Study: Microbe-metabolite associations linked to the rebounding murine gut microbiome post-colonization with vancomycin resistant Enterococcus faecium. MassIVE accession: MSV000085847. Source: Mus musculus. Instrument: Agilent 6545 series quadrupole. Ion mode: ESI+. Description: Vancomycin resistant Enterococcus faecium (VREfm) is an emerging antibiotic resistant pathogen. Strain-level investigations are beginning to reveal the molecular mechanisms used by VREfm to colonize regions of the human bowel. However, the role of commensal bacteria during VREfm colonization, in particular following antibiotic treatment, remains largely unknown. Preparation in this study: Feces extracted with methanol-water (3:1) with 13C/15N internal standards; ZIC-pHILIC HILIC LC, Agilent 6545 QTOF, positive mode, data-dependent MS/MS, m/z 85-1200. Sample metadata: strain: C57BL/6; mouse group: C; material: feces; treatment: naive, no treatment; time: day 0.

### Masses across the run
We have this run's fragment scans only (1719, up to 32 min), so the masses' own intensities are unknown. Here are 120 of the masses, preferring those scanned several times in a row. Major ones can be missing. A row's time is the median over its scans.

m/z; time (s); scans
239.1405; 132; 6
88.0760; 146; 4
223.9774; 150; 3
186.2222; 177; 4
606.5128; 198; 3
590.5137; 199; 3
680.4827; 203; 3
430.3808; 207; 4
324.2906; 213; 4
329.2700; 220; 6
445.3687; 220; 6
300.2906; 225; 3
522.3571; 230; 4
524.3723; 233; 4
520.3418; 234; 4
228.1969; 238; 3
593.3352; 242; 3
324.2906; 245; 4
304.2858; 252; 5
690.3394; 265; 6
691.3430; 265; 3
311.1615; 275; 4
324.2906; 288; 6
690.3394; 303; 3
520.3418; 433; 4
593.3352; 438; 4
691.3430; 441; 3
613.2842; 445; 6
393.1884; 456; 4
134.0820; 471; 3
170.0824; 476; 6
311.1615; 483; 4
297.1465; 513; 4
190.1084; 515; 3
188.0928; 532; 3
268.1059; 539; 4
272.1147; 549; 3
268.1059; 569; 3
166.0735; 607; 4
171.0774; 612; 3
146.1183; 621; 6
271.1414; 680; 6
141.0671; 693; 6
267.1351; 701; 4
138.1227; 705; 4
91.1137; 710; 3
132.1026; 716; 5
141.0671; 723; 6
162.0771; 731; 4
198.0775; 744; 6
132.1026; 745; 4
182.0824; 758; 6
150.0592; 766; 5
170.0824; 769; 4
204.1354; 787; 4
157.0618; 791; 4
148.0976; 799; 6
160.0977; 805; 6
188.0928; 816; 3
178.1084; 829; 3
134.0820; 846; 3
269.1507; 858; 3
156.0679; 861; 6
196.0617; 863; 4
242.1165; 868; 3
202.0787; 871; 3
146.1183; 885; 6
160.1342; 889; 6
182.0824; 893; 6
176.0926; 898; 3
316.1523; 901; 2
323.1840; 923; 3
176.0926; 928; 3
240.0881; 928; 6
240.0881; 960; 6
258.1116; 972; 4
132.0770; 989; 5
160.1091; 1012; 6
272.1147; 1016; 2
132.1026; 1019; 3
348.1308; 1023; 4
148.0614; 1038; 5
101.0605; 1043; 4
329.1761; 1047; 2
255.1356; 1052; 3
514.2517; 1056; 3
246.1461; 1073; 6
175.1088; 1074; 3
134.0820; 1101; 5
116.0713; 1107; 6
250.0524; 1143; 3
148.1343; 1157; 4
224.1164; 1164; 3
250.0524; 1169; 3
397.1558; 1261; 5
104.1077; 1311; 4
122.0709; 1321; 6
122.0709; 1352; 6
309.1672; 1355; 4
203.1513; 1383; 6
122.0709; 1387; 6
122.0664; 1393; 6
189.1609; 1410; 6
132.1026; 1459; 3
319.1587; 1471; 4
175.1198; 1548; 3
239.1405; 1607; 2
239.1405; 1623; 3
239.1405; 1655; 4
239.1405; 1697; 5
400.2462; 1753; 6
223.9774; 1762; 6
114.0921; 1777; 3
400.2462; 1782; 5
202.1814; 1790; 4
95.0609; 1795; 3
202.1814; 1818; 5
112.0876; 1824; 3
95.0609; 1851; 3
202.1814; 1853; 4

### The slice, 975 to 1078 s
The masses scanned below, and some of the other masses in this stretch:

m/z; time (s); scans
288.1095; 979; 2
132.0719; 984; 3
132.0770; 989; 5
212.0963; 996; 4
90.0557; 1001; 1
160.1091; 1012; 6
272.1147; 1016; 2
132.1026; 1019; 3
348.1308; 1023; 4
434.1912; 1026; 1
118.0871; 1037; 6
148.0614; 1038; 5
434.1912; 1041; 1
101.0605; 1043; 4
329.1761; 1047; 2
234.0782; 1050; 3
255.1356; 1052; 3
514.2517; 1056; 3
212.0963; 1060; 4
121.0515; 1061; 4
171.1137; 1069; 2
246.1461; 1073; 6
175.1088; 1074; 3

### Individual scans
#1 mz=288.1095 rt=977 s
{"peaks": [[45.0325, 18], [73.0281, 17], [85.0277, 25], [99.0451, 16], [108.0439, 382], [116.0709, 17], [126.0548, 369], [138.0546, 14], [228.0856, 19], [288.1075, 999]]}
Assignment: Ion C12H18NO7+, likely [M+H]+ of C12H17NO7; structure open. (p = 0.94).
Assigned peaks:
  288.1075 C12H18NO7+ precursor
  228.0856 C10H14NO5+ (loss of C2H4O2)
  126.0548 C6H8NO2+
  116.0709 C5H10NO2+
  108.0439 C6H6NO+
  85.0277 C4H5O2+
  73.0281 C3H5O2+
  45.0325 C2H5O+

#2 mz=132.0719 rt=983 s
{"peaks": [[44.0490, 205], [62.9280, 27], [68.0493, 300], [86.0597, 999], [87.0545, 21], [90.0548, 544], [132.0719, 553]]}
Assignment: Unknown.

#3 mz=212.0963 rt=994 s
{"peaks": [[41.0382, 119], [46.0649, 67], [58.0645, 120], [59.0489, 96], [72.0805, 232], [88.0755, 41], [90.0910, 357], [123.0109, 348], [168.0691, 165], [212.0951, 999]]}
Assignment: Ion formula C7H18NO4S+; adduct and structure open. (p = 1.00). Likely class: Organic sulfonic acids and derivatives.
Assigned peaks:
  212.0951 C7H18NO4S+ precursor
  168.0691 C5H14NO3S+ (loss of C2H4O)
  123.0109 C3H7O3S+ (loss of C4H11NO)
  90.0910 C4H12NO+
  88.0755 C4H10NO+
  72.0805 C4H10N+
  59.0489 C3H7O+
  58.0645 C3H8N+
  46.0649 C2H8N+
  41.0382 C3H5+

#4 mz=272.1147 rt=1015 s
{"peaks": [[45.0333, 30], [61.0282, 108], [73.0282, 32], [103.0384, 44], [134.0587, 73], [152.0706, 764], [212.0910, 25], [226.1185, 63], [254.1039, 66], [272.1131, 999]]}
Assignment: Ranked ion formulas (unconfirmed): C12H18NO6+ 0.93. The first would be C12H17NO6 as [M+H]+. If C12H18NO6+: fragment formulas: 152.0706 C8H10NO2+, 103.0384 C4H7O3+, 73.0282 C3H5O2+, 61.0282 C2H5O2+.

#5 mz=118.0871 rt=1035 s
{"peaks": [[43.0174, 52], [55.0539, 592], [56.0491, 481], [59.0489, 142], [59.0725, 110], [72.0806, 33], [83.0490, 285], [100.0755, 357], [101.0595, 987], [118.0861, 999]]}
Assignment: [M+H]+ of C5H11NO2. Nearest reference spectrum 5-aminopentanoate, NCCCCC(=O)O; the fit is partial, so an isomer is as likely. Could also be 3-Amino-2,2-dimethylpropanoic acid (CC(C)(CN)C(=O)O). Class: Organic acids and derivatives / Carboxylic acids and derivatives.
Assigned peaks:
  118.0861 C5H12NO2+ precursor
  101.0595 C5H9O2+ (loss of NH3)
  100.0755 C5H10NO+ (loss of H2O)
  83.0490 C5H7O+ (loss of H2O + NH3)
  72.0806 C4H10N+ (loss of CH2O2)
  59.0489 C3H7O+ (loss of C2H5NO)
  56.0491 C3H6N+ (loss of C2H6O2)
  55.0539 C4H7+ (loss of CH5NO2)
  43.0174 C2H3O+ (loss of C3H9NO)

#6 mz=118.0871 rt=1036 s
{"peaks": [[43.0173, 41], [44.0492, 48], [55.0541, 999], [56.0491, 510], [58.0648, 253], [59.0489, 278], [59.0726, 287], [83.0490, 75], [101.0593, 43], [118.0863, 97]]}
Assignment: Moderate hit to 5-aminopentanoate, NCCCCC(=O)O; C5H11NO2 as [M+H]+. The formula is firmer than the structure. Compound class: Organic acids and derivatives / Carboxylic acids and derivatives.
Assigned peaks:
  118.0863 C5H12NO2+ precursor
  101.0593 C5H9O2+ (loss of NH3)
  83.0490 C5H7O+ (loss of H2O + NH3)
  59.0489 C3H7O+ (loss of C2H5NO)
  56.0491 C3H6N+ (loss of C2H6O2)
  55.0541 C4H7+ (loss of CH5NO2)
  44.0492 C2H6N+ (loss of C3H6O2)
  43.0173 C2H3O+ (loss of C3H9NO)

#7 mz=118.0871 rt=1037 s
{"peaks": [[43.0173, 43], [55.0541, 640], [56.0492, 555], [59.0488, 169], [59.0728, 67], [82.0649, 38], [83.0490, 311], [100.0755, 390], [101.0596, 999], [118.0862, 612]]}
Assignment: Formula C5H11NO2, ion [M+H]+. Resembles 5-aminopentanoate (NCCCCC(=O)O) but not peak for peak; possibly an isomer. The isomer 3-Amino-2,2-dimethylpropanoic acid (CC(C)(CN)C(=O)O) fits about as well. Class: Organic acids and derivatives > Carboxylic acids and derivatives.
Assigned peaks:
  118.0862 C5H12NO2+ precursor
  101.0596 C5H9O2+ (loss of NH3)
  100.0755 C5H10NO+ (loss of H2O)
  83.0490 C5H7O+ (loss of H2O + NH3)
  82.0649 C5H8N+ (loss of 2 H2O)
  59.0488 C3H7O+ (loss of C2H5NO)
  56.0492 C3H6N+ (loss of C2H6O2)
  55.0541 C4H7+ (loss of CH5NO2)
  43.0173 C2H3O+ (loss of C3H9NO)

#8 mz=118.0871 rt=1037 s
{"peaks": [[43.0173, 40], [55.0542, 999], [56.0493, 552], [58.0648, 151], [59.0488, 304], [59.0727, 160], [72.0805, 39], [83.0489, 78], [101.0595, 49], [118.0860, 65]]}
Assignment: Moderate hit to 5-aminopentanoate, NCCCCC(=O)O; C5H11NO2 as [M+H]+. The formula is firmer than the structure.
Assigned peaks:
  118.0860 C5H12NO2+ precursor
  101.0595 C5H9O2+ (loss of NH3)
  83.0489 C5H7O+ (loss of H2O + NH3)
  72.0805 C4H10N+ (loss of CH2O2)
  59.0488 C3H7O+ (loss of C2H5NO)
  56.0493 C3H6N+ (loss of C2H6O2)
  55.0542 C4H7+ (loss of CH5NO2)
  43.0173 C2H3O+ (loss of C3H9NO)

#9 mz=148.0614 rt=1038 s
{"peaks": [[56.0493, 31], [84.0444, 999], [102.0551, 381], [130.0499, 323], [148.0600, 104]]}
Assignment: Neutral formula C5H9NO4 ([M+H]+); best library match glutamic acid, SMILES NC(CCC(=O)O)C(=O)O.
Assigned peaks:
  148.0600 C5H10NO4+ precursor
  130.0499 C5H8NO3+ (loss of H2O)
  102.0551 C4H8NO2+ (loss of CH2O2)
  84.0444 C4H6NO+ (loss of CH2O2 + H2O)
  56.0493 C3H6N+ (loss of C2H4O4)

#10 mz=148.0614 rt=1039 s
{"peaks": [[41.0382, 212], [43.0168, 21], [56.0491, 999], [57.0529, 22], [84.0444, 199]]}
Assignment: Level 2: glutamic acid | C5H9NO4 | [M+H]+ | NC(CCC(=O)O)C(=O)O.
Assigned peaks:
  84.0444 C4H6NO+ (loss of CH2O2 + H2O)
  56.0491 C3H6N+ (loss of C2H4O4)
  43.0168 C2H3O+
  41.0382 C3H5+

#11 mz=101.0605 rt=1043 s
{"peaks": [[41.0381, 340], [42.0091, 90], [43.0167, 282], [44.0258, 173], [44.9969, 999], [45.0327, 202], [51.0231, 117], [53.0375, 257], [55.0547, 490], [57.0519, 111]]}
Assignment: Ion C5H9O2+, likely [M+H]+ of C5H8O2; structure open. (p = 0.98).
Possible structures for C5H8O2 [M+H]+ (probability):
  5% 4-pentenoic acid, C=CCCC(=O)O
  4% Tiglic acid, CC=C(C)C(=O)O
  4% Gamma-Valerolactone, CC1CCC(=O)O1
  87% something else
Assigned peaks:
  55.0547 C4H7+ (loss of CH2O2)
  53.0375 C4H5+ (loss of CH4O2)
  51.0231 C4H3+
  45.0327 C2H5O+ (loss of C3H4O)
  44.9969 CHO2+ (loss of C4H8)
  41.0381 C3H5+ (loss of C2H4O2)

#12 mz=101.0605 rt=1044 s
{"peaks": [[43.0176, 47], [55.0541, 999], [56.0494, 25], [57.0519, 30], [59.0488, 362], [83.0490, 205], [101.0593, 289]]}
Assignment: Ion C5H9O2+, likely [M+H]+ of C5H8O2; structure open. (p = 0.99).
Possible structures for C5H8O2 [M+H]+ (probability):
  44% 5-valerolactone, O=C1CCCCO1
  5% Gamma-Valerolactone, CC1CCC(=O)O1
  51% something else
Assigned peaks:
  101.0593 C5H9O2+ precursor
  83.0490 C5H7O+ (loss of H2O)
  59.0488 C3H7O+ (loss of C2H2O)
  55.0541 C4H7+ (loss of CH2O2)
  43.0176 C2H3O+ (loss of C3H6O)

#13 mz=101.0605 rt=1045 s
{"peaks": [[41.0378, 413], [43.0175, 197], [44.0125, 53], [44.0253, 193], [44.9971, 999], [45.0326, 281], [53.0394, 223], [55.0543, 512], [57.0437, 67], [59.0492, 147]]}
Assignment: Ion C5H9O2+, likely [M+H]+ of C5H8O2; structure open. (p = 0.99).
Possible structures for C5H8O2 [M+H]+ (probability):
  5% 4-pentenoic acid, C=CCCC(=O)O
  4% Tiglic acid, CC=C(C)C(=O)O
  4% Gamma-Valerolactone, CC1CCC(=O)O1
  87% something else
Assigned peaks:
  59.0492 C3H7O+ (loss of C2H2O)
  55.0543 C4H7+ (loss of CH2O2)
  53.0394 C4H5+ (loss of CH4O2)
  45.0326 C2H5O+ (loss of C3H4O)
  44.9971 CHO2+ (loss of C4H8)
  43.0175 C2H3O+ (loss of C3H6O)
  41.0378 C3H5+ (loss of C2H4O2)

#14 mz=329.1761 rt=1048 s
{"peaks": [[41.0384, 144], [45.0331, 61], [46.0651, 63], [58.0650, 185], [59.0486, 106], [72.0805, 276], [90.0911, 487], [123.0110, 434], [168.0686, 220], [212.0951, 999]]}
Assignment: By mass alone: 90.0911 C4H12NO+, 72.0805 C4H10N+, 59.0486 C3H7O+, 58.0650 C3H8N+, 46.0651 C2H8N+, 45.0331 C2H5O+, 41.0384 C3H5+.

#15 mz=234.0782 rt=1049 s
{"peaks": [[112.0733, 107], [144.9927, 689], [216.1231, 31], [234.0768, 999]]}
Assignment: Ion C7H17NNaO4S+, likely [M+Na]+ of C7H17NO4S; structure open. (p = 0.86).
Possible structures for C7H17NO4S [M+Na]+ (probability):
  50% C[N+](C)(CCO)CCCS(=O)(=O)[O-]
  50% something else
Assigned peaks:
  234.0768 C7H17NNaO4S+ precursor
  144.9927 C3H6NaO3S+ (loss of C4H11NO)
  112.0733 C4H11NNaO+

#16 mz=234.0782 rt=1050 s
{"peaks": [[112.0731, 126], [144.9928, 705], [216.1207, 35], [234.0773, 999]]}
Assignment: Ion C7H17NNaO4S+, likely [M+Na]+ of C7H17NO4S; structure open. (p = 0.99). Likely class: Organic sulfonic acids and derivatives.
Possible structures for C7H17NO4S [M+Na]+ (probability):
  54% C[N+](C)(CCO)CCCS(=O)(=O)[O-]
  46% something else
Assigned peaks:
  234.0773 C7H17NNaO4S+ precursor
  144.9928 C3H6NaO3S+ (loss of C4H11NO)
  112.0731 C4H11NNaO+

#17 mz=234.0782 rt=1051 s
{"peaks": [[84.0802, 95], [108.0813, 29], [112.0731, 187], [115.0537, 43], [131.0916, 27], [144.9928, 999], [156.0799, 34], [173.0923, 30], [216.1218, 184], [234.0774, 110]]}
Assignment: Ion C7H17NNaO4S+, likely [M+Na]+ of C7H17NO4S; structure open. (p = 0.92). Likely class: Organic sulfonic acids and derivatives. This scan alone may not settle the call.
Possible structures for C7H17NO4S [M+Na]+ (probability):
  48% C[N+](C)(CCO)CCCS(=O)(=O)[O-]
  52% something else
Assigned peaks:
  234.0774 C7H17NNaO4S+ precursor
  144.9928 C3H6NaO3S+ (loss of C4H11NO)
  112.0731 C4H11NNaO+
  84.0802 C5H10N+

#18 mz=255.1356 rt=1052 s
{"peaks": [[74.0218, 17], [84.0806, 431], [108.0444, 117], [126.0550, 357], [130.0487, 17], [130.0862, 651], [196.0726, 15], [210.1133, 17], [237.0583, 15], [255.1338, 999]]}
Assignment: Ion C12H19N2O4+, likely [M+H]+ of C12H18N2O4; structure open. (p = 0.72). Likely class: Carboxylic acids and derivatives.
Possible structures (probability):
  12% NC(CCCC[n+]1cc(O)cc(CO)c1)C(=O)O as [M]+
  10% Pyridosine, Cc1cc(=O)c(O)cn1CCCCC(N)C(=O)O as [M+H]+
  4% Cc1c(O)c(=O)ccn1CCCCC(N)C(=O)O as [M+H]+
  74% something else
Assigned peaks:
  255.1338 C12H19N2O4+ precursor
  130.0862 C6H12NO2+
  126.0550 C6H8NO2+
  108.0444 C6H6NO+
  84.0806 C5H10N+

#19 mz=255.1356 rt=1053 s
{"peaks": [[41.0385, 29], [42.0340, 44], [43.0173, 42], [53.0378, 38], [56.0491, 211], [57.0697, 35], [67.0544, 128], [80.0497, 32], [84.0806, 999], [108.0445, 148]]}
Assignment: Ion C12H19N2O4+, likely [M+H]+ of C12H18N2O4; structure open. (p = 0.82). Likely class: Carboxylic acids and derivatives. This scan alone may not settle the call.
Possible structures for C12H18N2O4 [M+H]+ (probability):
  16% Pyridosine, Cc1cc(=O)c(O)cn1CCCCC(N)C(=O)O
  10% Cc1c(O)c(=O)ccn1CCCCC(N)C(=O)O
  4% NC(CCCC[n+]1cc([O-])cc(CO)c1)C(=O)O
  4% pyrraline, NC(CCCCn1c(C=O)ccc1CO)C(=O)O
  66% something else
Assigned peaks:
  108.0445 C6H6NO+
  84.0806 C5H10N+
  67.0544 C5H7+
  56.0491 C3H6N+
  43.0173 C2H3O+
  42.0340 C2H4N+

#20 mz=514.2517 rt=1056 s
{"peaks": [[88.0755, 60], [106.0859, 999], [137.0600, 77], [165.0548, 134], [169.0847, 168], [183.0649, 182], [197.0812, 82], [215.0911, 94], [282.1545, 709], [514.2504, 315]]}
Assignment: By mass alone: 106.0859 C4H12NO2+, 88.0755 C4H10NO+.

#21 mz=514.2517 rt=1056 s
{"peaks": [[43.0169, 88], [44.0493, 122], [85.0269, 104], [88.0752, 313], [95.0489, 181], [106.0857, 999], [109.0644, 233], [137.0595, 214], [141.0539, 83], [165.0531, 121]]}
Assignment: By mass alone: 141.0539 C7H9O3+, 137.0595 C8H9O2+, 109.0644 C7H9O+, 106.0857 C4H12NO2+, 95.0489 C6H7O+, 88.0752 C4H10NO+, 44.0493 C2H6N+.

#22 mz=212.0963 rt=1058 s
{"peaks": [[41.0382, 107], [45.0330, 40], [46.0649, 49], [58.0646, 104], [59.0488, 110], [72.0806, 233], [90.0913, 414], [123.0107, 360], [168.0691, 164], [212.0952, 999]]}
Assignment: Ion formula C7H18NO4S+; adduct and structure open. (p = 1.00). Likely class: Organic sulfonic acids and derivatives.
Assigned peaks:
  212.0952 C7H18NO4S+ precursor
  168.0691 C5H14NO3S+ (loss of C2H4O)
  123.0107 C3H7O3S+ (loss of C4H11NO)
  90.0913 C4H12NO+
  72.0806 C4H10N+
  59.0488 C3H7O+
  58.0646 C3H8N+
  46.0649 C2H8N+
  45.0330 C2H5O+
  41.0382 C3H5+

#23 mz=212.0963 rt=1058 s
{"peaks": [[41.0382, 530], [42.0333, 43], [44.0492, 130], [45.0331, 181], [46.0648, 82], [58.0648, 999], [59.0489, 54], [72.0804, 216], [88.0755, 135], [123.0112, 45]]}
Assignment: [M]+ of C7H18NO4S, probably C[N+](C)(CCO)CCCS(=O)(=O)[O-]. (p = 0.81).
Possible structures for C7H17NO4S [M]+ (probability):
  81% C[N+](C)(CCO)CCCS(=O)(=O)[O-]
  19% something else
Assigned peaks:
  123.0112 C3H7O3S+ (loss of C4H11NO)
  88.0755 C4H10NO+
  72.0804 C4H10N+
  59.0489 C3H7O+
  58.0648 C3H8N+ dimethyliminium
  46.0648 C2H8N+
  45.0331 C2H5O+
  44.0492 C2H6N+
  42.0333 C2H4N+
  41.0382 C3H5+

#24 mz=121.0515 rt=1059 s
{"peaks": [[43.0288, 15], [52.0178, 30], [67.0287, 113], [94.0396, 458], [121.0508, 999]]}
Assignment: Level 2: Purine | C5H4N4 | [M+H]+ | c1ncc2nc[nH]c2n1.
Assigned peaks:
  121.0508 C5H5N4+ precursor
  94.0396 C4H4N3+ (loss of HCN)
  67.0287 C3H3N2+ (loss of C2H2N2)
  52.0178 C3H2N+ (loss of C2H3N3)

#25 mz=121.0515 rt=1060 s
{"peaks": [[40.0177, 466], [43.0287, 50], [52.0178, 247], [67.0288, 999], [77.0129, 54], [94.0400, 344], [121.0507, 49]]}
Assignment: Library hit: Purine; C5H4N4; [M+H]+; c1ncc2nc[nH]c2n1. Regioisomers cannot be ruled out by MS2.
Assigned peaks:
  121.0507 C5H5N4+ precursor
  94.0400 C4H4N3+ (loss of HCN)
  67.0288 C3H3N2+ (loss of C2H2N2)
  52.0178 C3H2N+ (loss of C2H3N3)
  40.0177 C2H2N+ (loss of C3H3N3)

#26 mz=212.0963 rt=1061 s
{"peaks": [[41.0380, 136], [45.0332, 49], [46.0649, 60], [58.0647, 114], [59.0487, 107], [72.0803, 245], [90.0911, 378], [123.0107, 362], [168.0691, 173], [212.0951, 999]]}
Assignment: Ion formula C7H18NO4S+; adduct and structure open. (p = 1.00).
Assigned peaks:
  212.0951 C7H18NO4S+ precursor
  168.0691 C5H14NO3S+ (loss of C2H4O)
  123.0107 C3H7O3S+ (loss of C4H11NO)
  90.0911 C4H12NO+
  72.0803 C4H10N+
  59.0487 C3H7O+
  58.0647 C3H8N+
  46.0649 C2H8N+
  45.0332 C2H5O+
  41.0380 C3H5+

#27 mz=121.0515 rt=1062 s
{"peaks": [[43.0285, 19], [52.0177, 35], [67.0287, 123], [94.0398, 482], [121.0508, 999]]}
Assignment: [M+H]+, C5H4N4, c1ncc2nc[nH]c2n1, Purine [level 2].
Assigned peaks:
  121.0508 C5H5N4+ precursor
  94.0398 C4H4N3+ (loss of HCN)
  67.0287 C3H3N2+ (loss of C2H2N2)
  52.0177 C3H2N+ (loss of C2H3N3)

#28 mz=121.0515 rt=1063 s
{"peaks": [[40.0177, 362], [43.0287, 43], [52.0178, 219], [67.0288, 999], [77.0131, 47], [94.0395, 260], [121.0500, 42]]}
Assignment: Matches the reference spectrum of Purine. Formula C5H4N4, ion [M+H]+, structure c1ncc2nc[nH]c2n1. Belongs to Imidazopyrimidines.
Assigned peaks:
  121.0500 C5H5N4+ precursor
  94.0395 C4H4N3+ (loss of HCN)
  67.0288 C3H3N2+ (loss of C2H2N2)
  52.0178 C3H2N+ (loss of C2H3N3)
  40.0177 C2H2N+ (loss of C3H3N3)

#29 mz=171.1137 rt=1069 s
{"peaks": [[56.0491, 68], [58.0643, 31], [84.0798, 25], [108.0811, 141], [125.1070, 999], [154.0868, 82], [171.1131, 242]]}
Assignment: Ion C8H15N2O2+, likely [M+H]+ of C8H14N2O2; structure open. (p = 0.90). Likely class: Carboxylic acids and derivatives.
Assigned peaks:
  171.1131 C8H15N2O2+ precursor
  154.0868 C8H12NO2+ (loss of NH3)
  125.1070 C7H13N2+ (loss of CH2O2)
  108.0811 C7H10N+ (loss of CH5NO2)
  56.0491 C3H6N+

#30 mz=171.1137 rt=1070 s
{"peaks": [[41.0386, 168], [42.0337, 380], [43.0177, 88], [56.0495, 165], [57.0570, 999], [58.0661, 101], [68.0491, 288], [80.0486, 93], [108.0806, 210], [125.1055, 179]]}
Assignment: Ion C8H15N2O2+, likely [M+H]+ of C8H14N2O2; structure open. (p = 0.95).
Assigned peaks:
  108.0806 C7H10N+ (loss of CH5NO2)
  80.0486 C5H6N+ (loss of C3H9NO2)
  68.0491 C4H6N+
  56.0495 C3H6N+
  43.0177 C2H3O+
  42.0337 C2H4N+
  41.0386 C3H5+

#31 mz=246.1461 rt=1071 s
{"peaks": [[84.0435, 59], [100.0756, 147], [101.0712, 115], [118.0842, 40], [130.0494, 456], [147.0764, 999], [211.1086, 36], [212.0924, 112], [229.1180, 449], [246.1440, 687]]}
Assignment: Ion C10H20N3O4+, likely [M+H]+ of C10H19N3O4; structure open. (p = 1.00).
Possible structures for C10H19N3O4 [M+H]+ (probability):
  17% 5-amino-2-(5-aminopentanoylamino)-5-oxopentanoic acid, NCCCCC(=O)NC(CCC(N)=O)C(=O)O (in silico)
  5% 5-amino-2-(4-aminopentanoylamino)-5-oxopentanoic acid, CC(N)CCC(=O)NC(CCC(N)=O)C(=O)O (in silico)
  78% something else
Assigned peaks:
  246.1440 C10H20N3O4+ precursor
  229.1180 C10H17N2O4+ (loss of NH3)
  147.0764 C5H11N2O3+ (loss of C5H9NO)
  130.0494 C5H8NO3+
  101.0712 C4H9N2O+
  100.0756 C5H10NO+
  84.0435 C4H6NO+

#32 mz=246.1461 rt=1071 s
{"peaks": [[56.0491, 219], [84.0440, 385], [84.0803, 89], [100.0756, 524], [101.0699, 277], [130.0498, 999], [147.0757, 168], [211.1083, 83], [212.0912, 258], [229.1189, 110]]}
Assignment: Ion C10H20N3O4+, likely [M+H]+ of C10H19N3O4; structure open. (p = 0.95).
Possible structures for C10H19N3O4 [M+H]+ (probability):
  17% 5-amino-2-(5-aminopentanoylamino)-5-oxopentanoic acid, NCCCCC(=O)NC(CCC(N)=O)C(=O)O (in silico)
  5% 5-amino-2-(4-aminopentanoylamino)-5-oxopentanoic acid, CC(N)CCC(=O)NC(CCC(N)=O)C(=O)O (in silico)
  78% something else
Assigned peaks:
  229.1189 C10H17N2O4+ (loss of NH3)
  211.1083 C10H15N2O3+ (loss of H2O + NH3)
  147.0757 C5H11N2O3+ (loss of C5H9NO)
  130.0498 C5H8NO3+
  101.0699 C4H9N2O+
  100.0756 C5H10NO+
  84.0803 C5H10N+
  84.0440 C4H6NO+
  56.0491 C3H6N+

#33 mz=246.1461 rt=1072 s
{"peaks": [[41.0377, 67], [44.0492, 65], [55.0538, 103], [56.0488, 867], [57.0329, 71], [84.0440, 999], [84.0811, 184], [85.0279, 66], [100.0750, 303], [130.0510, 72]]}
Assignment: Ion C10H20N3O4+, likely [M+H]+ of C10H19N3O4; structure open. (p = 0.99). Likely class: Carboxylic acids and derivatives.
Possible structures for C10H19N3O4 [M+H]+ (probability):
  20% 5-amino-2-(5-aminopentanoylamino)-5-oxopentanoic acid, NCCCCC(=O)NC(CCC(N)=O)C(=O)O (in silico)
  80% something else
Assigned peaks:
  100.0750 C5H10NO+
  85.0279 C4H5O2+
  84.0811 C5H10N+
  84.0440 C4H6NO+
  57.0329 C3H5O+
  56.0488 C3H6N+
  55.0538 C4H7+
  44.0492 C2H6N+
  41.0377 C3H5+

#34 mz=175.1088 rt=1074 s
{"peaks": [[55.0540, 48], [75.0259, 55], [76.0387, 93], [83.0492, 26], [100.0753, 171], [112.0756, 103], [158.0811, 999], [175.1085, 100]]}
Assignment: Ion C7H15N2O3+, likely [M+H]+ of C7H14N2O3; structure open. (p = 0.99). Likely class: Carboxylic acids and derivatives.
Possible structures for C7H14N2O3 [M+H]+ (probability):
  22% 2-(5-aminopentanoylamino)acetic acid, NCCCCC(=O)NCC(=O)O (in silico)
  78% something else
Assigned peaks:
  175.1085 C7H15N2O3+ precursor
  158.0811 C7H12NO3+ (loss of NH3)
  112.0756 C6H10NO+ (loss of CH5NO2)
  100.0753 C5H10NO+ (loss of C2H5NO2)
  76.0387 C2H6NO2+ (loss of C5H9NO)
  55.0540 C4H7+

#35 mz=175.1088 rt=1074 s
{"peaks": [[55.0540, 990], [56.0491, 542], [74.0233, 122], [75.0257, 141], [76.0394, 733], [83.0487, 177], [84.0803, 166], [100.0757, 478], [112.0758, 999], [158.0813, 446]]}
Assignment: Ion C7H15N2O3+, likely [M+H]+ of C7H14N2O3; structure open. (p = 0.99). Likely class: Carboxylic acids and derivatives.
Possible structures for C7H14N2O3 [M+H]+ (probability):
  22% 2-(5-aminopentanoylamino)acetic acid, NCCCCC(=O)NCC(=O)O (in silico)
  78% something else
Assigned peaks:
  158.0813 C7H12NO3+ (loss of NH3)
  112.0758 C6H10NO+ (loss of CH5NO2)
  100.0757 C5H10NO+ (loss of C2H5NO2)
  84.0803 C5H10N+ (loss of C2H5NO3)
  83.0487 C5H7O+ (loss of C2H8N2O2)
  76.0394 C2H6NO2+ (loss of C5H9NO)
  74.0233 C2H4NO2+
  56.0491 C3H6N+
  55.0540 C4H7+

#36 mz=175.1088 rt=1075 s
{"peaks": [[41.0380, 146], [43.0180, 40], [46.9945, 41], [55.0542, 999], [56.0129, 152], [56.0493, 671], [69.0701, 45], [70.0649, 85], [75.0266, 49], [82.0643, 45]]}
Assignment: Ion C7H15N2O3+, likely [M+H]+ of C7H14N2O3; structure open. (p = 0.97). Likely class: Carboxylic acids and derivatives.
Possible structures for C7H14N2O3 [M+H]+ (probability):
  18% 2-(5-aminopentanoylamino)acetic acid, NCCCCC(=O)NCC(=O)O (in silico)
  3% NCCCCC(=O)C(=O)NCO (in silico)
  79% something else
Assigned peaks:
  82.0643 C5H8N+ (loss of C2H7NO3)
  70.0649 C4H8N+
  69.0701 C5H9+
  56.0493 C3H6N+
  56.0129 C2H2NO+
  55.0542 C4H7+
  43.0180 C2H3O+
  41.0380 C3H5+

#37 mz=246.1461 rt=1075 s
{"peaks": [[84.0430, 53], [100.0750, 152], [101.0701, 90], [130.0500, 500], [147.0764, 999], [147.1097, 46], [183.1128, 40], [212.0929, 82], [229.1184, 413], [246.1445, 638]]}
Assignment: Ion C10H20N3O4+, likely [M+H]+ of C10H19N3O4; structure open. (p = 0.99). Likely class: Carboxylic acids and derivatives.
Possible structures for C10H19N3O4 [M+H]+ (probability):
  17% 5-amino-2-(5-aminopentanoylamino)-5-oxopentanoic acid, NCCCCC(=O)NC(CCC(N)=O)C(=O)O (in silico)
  5% 5-amino-2-(4-aminopentanoylamino)-5-oxopentanoic acid, CC(N)CCC(=O)NC(CCC(N)=O)C(=O)O (in silico)
  78% something else
Assigned peaks:
  246.1445 C10H20N3O4+ precursor
  229.1184 C10H17N2O4+ (loss of NH3)
  147.0764 C5H11N2O3+ (loss of C5H9NO)
  130.0500 C5H8NO3+
  101.0701 C4H9N2O+
  100.0750 C5H10NO+

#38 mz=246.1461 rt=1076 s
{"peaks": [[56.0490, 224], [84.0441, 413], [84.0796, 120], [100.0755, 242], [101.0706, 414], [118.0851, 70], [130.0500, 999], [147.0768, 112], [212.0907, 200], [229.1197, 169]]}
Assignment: Ion C10H20N3O4+, likely [M+H]+ of C10H19N3O4; structure open. (p = 0.99). Likely class: Carboxylic acids and derivatives.
Possible structures for C10H19N3O4 [M+H]+ (probability):
  20% 5-amino-2-(5-aminopentanoylamino)-5-oxopentanoic acid, NCCCCC(=O)NC(CCC(N)=O)C(=O)O (in silico)
  80% something else
Assigned peaks:
  147.0768 C5H11N2O3+ (loss of C5H9NO)
  130.0500 C5H8NO3+
  118.0851 C5H12NO2+
  101.0706 C4H9N2O+
  100.0755 C5H10NO+
  84.0441 C4H6NO+
  56.0490 C3H6N+

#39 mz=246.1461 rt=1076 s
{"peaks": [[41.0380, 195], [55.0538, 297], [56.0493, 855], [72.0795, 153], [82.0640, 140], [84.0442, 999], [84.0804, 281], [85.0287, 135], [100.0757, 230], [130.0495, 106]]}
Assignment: Ion C10H20N3O4+, likely [M+H]+ of C10H19N3O4; structure open. (p = 0.99). Likely class: Carboxylic acids and derivatives.
Possible structures for C10H19N3O4 [M+H]+ (probability):
  20% 5-amino-2-(5-aminopentanoylamino)-5-oxopentanoic acid, NCCCCC(=O)NC(CCC(N)=O)C(=O)O (in silico)
  80% something else
Assigned peaks:
  130.0495 C5H8NO3+
  100.0757 C5H10NO+
  85.0287 C4H5O2+
  84.0804 C5H10N+
  84.0442 C4H6NO+
  56.0493 C3H6N+
  55.0538 C4H7+
  41.0380 C3H5+

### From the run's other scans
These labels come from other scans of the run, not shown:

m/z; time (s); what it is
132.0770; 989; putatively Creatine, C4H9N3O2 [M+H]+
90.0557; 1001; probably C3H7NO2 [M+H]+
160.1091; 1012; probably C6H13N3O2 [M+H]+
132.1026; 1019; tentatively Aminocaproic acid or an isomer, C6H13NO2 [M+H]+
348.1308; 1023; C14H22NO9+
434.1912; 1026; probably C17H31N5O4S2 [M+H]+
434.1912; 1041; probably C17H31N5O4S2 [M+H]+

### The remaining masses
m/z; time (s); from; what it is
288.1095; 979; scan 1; probably C12H17NO7 [M+H]+
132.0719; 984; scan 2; unlabelled
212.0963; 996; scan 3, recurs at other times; C7H18NO4S+ (perhaps background, or a peak's tail)
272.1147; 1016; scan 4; unlabelled
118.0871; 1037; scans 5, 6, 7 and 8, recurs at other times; tentatively 5-aminopentanoate or an isomer, C5H11NO2 [M+H]+ (perhaps background, or a peak's tail)
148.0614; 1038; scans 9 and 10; putatively glutamic acid, C5H9NO4 [M+H]+
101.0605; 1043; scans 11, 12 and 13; probably C5H8O2 [M+H]+
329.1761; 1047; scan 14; unlabelled
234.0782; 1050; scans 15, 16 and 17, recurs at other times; probably C7H17NO4S [M+Na]+ (perhaps background, or a peak's tail)
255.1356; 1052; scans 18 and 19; probably C12H18N2O4 [M+H]+
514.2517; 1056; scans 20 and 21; unlabelled
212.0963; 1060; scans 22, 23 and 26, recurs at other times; likely C[N+](C)(CCO)CCCS(=O)(=O)[O-], C7H18NO4S [M]+, usually a lab contaminant (perhaps background, or a peak's tail)
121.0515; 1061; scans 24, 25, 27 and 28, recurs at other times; putatively Purine, C5H4N4 [M+H]+ (perhaps background, or a peak's tail)
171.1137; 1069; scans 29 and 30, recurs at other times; probably C8H14N2O2 [M+H]+ (perhaps background, or a peak's tail)
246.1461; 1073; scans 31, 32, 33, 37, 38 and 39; probably C10H19N3O4 [M+H]+
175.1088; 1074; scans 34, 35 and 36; probably C7H14N2O3 [M+H]+